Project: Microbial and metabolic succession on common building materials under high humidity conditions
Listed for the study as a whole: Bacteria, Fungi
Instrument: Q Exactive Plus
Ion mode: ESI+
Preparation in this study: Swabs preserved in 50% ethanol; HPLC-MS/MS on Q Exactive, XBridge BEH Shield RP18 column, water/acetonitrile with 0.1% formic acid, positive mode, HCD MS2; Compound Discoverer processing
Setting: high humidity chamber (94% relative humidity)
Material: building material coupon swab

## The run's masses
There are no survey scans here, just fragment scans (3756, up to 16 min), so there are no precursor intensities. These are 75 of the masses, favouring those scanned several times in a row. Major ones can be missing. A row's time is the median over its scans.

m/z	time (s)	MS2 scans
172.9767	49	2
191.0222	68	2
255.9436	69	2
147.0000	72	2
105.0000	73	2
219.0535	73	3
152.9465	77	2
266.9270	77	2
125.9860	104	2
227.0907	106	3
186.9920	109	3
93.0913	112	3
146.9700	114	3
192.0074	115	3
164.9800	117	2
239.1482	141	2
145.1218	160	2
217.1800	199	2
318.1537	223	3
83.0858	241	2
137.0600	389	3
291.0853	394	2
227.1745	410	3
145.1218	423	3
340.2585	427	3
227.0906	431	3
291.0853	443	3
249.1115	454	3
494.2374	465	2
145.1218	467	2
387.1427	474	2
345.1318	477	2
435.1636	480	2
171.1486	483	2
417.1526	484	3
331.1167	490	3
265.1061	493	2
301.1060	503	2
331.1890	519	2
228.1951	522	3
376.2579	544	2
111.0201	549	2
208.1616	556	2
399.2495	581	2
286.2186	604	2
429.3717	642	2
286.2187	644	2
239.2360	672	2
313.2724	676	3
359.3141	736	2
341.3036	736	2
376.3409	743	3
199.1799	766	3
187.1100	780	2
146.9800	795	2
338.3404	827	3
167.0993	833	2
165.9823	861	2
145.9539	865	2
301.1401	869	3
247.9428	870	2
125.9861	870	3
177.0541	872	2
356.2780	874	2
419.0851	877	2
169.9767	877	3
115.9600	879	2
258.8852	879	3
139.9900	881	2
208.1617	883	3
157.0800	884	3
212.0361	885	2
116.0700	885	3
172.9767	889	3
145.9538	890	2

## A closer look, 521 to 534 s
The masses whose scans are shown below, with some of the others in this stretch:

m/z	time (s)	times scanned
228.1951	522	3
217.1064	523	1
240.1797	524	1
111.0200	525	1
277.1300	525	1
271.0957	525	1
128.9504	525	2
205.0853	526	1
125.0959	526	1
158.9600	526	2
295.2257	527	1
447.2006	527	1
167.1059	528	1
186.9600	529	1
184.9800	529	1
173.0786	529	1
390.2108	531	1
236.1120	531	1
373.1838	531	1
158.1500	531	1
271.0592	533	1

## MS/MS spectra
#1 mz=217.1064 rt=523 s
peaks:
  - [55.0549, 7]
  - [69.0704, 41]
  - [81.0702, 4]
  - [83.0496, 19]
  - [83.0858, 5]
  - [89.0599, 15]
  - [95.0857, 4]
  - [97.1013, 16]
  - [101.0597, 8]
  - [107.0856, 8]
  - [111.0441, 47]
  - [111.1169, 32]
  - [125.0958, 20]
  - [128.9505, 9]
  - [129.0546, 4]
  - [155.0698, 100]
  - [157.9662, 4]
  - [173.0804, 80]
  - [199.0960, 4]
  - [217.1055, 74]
Ion formula C10H17O5+; adduct and structure open.
Peak assignments: 217.1055: C10H17O5+ (precursor); 199.0960: C10H15O4+ (loss of H2O); 173.0804: C8H13O4+ (loss of C2H4O); 155.0698: C8H11O3+ (loss of C2H6O2); 129.0546: C6H9O3+ (loss of C4H8O2); 125.0958: C8H13O+ (loss of C2H4O4); 111.1169: C8H15+; 111.0441: C6H7O2+; 107.0856: C8H11+; 101.0597: C5H9O2+; 97.1013: C7H13+; 95.0857: C7H11+; 89.0599: C4H9O2+; 83.0858: C6H11+; 83.0496: C5H7O+; 81.0702: C6H9+; 69.0704: C5H9+; 55.0549: C4H7+

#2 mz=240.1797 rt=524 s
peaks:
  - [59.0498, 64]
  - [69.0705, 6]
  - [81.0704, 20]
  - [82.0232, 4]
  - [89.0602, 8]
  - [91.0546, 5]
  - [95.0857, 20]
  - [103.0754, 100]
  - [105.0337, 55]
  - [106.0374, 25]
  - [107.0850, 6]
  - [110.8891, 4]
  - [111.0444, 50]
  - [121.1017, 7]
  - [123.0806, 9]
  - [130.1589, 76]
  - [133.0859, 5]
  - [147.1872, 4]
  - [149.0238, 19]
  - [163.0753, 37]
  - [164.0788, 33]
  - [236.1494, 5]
Ion formula C10H26NO5+; adduct and structure open.
Peak assignments: 123.0806: C8H11O+; 121.1017: C9H13+; 111.0444: C6H7O2+; 107.0850: C8H11+; 103.0754: C5H11O2+; 95.0857: C7H11+; 91.0546: C7H7+; 89.0602: C4H9O2+; 81.0704: C6H9+; 69.0705: C5H9+; 59.0498: C3H7O+

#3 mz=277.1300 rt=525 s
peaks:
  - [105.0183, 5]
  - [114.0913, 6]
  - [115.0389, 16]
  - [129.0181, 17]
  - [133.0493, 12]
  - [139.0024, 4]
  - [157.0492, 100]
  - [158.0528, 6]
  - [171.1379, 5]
Small ions: 115.0389 C5H7O3+, 114.0913 C6H12NO+.

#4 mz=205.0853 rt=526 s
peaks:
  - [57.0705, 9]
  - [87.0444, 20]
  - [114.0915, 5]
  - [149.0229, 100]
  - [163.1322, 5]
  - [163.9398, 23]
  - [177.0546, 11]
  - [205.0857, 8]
Ion C12H13O3+, likely [M+H]+ of C12H12O3; structure open. A better scan would help confirm this.
Peak assignments: 205.0857: C12H13O3+ (precursor); 177.0546: C10H9O3+ (loss of C2H4); 149.0229: C8H5O3+ (loss of C4H8); 87.0444: C4H7O2+; 57.0705: C4H9+
Chance of each structure for C12H12O3 [M+H]+: 2,2-Dimethyl-2H-chromene-6-carboxylic acid, CC1(C)C=Cc2cc(C(=O)O)ccc2O1 12%; 2-prop-1-en-2-yl-2,3-dihydro-1-benzofuran-5-carboxylic acid, C=C(C)C1Cc2cc(C(=O)O)ccc2O1 4%; something else 84%

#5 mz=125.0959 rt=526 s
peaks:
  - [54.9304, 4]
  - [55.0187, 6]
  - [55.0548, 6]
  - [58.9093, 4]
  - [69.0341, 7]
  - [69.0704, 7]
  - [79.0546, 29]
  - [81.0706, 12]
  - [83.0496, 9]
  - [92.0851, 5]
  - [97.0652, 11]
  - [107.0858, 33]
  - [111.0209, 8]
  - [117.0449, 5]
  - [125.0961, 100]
Ion formula C8H13O+; adduct and structure open.
Peak assignments: 125.0961: C8H13O+ (precursor); 107.0858: C8H11+ (loss of H2O); 97.0652: C6H9O+ (loss of C2H4); 83.0496: C5H7O+ (loss of C3H6); 81.0706: C6H9+ (loss of C2H4O); 79.0546: C6H7+ (loss of C2H6O); 69.0704: C5H9+ (loss of C3H4O); 69.0341: C4H5O+ (loss of C4H8); 55.0548: C4H7+ (loss of C4H6O); 55.0187: C3H3O+ (loss of C5H10)

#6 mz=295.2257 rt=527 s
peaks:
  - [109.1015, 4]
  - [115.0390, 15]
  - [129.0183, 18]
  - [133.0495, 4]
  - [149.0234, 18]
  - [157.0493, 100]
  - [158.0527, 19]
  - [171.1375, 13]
Ion formula C18H31O3+; adduct and structure open. A better scan would help confirm this. Much of the strong signal is not assigned to this ion.

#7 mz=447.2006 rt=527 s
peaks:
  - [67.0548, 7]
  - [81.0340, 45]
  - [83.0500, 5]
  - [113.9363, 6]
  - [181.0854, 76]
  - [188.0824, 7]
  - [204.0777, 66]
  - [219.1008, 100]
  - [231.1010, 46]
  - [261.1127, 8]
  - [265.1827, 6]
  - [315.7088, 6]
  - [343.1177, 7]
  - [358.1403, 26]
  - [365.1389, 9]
Level 3: C24H30O8 | [M+H]+ | epiyangambin or isomer | COc1cc(C2OCC3C(c4cc(OC)c(OC)c(OC)c4)OCC23)cc(OC)c1OC. Belongs to Furanoid lignans.
Peak assignments: 365.1389: C22H21O5+; 358.1403: C20H22O6+•; 343.1177: C19H19O6+; 261.1127: C15H17O4+; 231.1010: C14H15O3+; 219.1008: C13H15O3+; 204.0777: C12H12O3+•; 181.0854: C10H13O3+; 81.0340: C5H5O+

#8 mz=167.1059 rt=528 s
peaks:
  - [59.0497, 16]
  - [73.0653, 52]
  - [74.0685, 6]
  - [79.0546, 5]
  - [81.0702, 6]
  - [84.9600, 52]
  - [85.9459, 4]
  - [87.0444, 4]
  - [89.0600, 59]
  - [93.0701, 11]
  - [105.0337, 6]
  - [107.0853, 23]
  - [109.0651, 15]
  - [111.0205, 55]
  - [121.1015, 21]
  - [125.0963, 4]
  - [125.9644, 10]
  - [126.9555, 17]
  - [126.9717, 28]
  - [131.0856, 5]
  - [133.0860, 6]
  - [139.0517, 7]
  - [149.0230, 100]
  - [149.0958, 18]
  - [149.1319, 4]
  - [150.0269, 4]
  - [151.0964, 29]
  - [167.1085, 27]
Ion formula C10H15O2+; adduct and structure open. Much of the strong signal is not assigned to this ion.

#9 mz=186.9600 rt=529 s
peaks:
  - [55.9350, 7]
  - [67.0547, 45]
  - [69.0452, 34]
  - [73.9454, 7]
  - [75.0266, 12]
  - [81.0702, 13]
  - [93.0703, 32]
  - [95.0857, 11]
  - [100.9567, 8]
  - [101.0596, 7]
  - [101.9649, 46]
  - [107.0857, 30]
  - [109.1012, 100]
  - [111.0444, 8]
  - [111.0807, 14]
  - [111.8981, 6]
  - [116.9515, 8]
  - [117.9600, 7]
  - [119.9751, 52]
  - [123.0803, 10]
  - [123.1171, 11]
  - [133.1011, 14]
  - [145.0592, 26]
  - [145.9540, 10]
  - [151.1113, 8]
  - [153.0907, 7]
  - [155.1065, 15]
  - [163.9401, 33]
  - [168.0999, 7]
Not annotated.

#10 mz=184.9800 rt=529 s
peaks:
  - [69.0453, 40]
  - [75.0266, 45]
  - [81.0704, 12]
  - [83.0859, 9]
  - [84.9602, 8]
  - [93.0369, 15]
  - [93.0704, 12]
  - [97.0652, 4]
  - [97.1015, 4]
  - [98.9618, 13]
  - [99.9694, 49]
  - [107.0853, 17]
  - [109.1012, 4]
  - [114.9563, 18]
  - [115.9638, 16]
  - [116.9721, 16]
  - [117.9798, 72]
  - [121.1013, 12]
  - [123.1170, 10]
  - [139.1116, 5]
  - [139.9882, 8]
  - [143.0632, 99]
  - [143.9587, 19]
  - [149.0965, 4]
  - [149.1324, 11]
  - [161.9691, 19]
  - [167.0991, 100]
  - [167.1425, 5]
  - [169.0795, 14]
No annotation.

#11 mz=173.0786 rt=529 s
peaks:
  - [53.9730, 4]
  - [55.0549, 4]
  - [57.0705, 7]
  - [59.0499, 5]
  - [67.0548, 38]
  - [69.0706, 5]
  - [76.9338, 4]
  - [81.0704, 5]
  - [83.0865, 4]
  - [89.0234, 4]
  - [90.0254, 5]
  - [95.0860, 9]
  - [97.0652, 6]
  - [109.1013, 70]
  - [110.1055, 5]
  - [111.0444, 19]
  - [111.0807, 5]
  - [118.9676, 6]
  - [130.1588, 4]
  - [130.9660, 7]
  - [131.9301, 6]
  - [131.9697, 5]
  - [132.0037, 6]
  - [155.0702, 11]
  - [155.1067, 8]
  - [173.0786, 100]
Ion formula probably C6H14NaO4+.

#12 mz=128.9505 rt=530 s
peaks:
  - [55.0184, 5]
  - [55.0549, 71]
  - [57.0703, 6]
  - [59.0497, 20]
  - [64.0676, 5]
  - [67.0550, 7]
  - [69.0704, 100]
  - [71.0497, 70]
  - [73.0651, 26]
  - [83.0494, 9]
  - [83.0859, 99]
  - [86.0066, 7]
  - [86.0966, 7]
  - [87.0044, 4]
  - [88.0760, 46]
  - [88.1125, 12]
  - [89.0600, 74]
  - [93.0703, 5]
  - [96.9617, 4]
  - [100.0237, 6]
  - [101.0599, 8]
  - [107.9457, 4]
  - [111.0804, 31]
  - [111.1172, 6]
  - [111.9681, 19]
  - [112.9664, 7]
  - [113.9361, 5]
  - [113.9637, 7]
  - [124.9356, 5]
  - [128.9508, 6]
No confident match or formula.

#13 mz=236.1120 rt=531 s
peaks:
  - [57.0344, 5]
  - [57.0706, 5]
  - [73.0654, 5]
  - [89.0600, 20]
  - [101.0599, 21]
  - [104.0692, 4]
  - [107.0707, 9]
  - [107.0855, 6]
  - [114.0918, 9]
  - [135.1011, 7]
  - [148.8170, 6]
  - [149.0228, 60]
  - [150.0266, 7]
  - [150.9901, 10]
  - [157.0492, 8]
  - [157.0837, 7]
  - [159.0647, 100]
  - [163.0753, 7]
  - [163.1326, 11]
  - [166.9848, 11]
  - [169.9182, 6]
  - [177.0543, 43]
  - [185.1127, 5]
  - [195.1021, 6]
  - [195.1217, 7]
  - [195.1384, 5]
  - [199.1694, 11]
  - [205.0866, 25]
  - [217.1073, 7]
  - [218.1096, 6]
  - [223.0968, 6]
Ion C9H18NO6+, likely [M+NH4]+ of C9H14O6; structure open. Much of the strong signal is not assigned to this ion.

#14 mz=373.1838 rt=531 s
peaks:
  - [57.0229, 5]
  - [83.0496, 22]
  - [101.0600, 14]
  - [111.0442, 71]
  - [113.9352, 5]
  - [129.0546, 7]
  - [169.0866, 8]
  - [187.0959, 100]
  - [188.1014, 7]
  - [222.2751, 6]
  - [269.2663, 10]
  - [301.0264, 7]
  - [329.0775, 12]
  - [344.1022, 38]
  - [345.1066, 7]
Ion formula C18H29O8+; adduct and structure open. A better scan would help confirm this.
Peak assignments: 187.0959: C9H15O4+; 169.0866: C9H13O3+; 129.0546: C6H9O3+; 111.0442: C6H7O2+; 101.0600: C5H9O2+; 83.0496: C5H7O+

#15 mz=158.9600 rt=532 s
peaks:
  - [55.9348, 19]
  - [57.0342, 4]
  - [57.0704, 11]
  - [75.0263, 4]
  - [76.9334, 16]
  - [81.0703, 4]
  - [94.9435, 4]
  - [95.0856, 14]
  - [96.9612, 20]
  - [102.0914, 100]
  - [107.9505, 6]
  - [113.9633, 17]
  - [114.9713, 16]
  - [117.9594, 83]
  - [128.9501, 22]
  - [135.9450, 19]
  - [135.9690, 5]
Likely inorganic or metal-containing ion.

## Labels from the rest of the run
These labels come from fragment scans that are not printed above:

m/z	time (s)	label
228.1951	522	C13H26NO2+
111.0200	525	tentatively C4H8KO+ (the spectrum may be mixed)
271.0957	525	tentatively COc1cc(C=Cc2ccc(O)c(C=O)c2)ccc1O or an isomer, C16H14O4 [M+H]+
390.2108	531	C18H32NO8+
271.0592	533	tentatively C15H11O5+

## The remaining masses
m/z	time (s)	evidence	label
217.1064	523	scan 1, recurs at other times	C10H17O5+ (perhaps background, or a peak's tail)
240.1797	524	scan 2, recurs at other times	C10H26NO5+ (perhaps background, or a peak's tail)
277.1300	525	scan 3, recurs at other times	unassigned (perhaps background, or a peak's tail)
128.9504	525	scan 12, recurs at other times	unassigned (perhaps background, or a peak's tail)
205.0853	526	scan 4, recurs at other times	probably C12H12O3 [M+H]+ (perhaps background, or a peak's tail)
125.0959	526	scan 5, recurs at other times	C8H13O+ (perhaps background, or a peak's tail)
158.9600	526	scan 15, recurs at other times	probably an inorganic or metal-containing ion (perhaps background, or a peak's tail)
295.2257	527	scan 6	probably C18H31O3+ (the spectrum may be mixed)
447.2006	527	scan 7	tentatively epiyangambin or an isomer, C24H30O8 [M+H]+
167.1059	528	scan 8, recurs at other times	probably C10H15O2+ (the spectrum may be mixed) (perhaps background, or a peak's tail)
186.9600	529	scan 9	unassigned
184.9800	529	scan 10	unassigned
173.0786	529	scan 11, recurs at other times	tentatively C6H14NaO4+ (perhaps background, or a peak's tail)
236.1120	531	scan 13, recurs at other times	probably C9H14O6 [M+NH4]+ (the spectrum may be mixed) (perhaps background, or a peak's tail)
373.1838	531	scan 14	probably C18H29O8+
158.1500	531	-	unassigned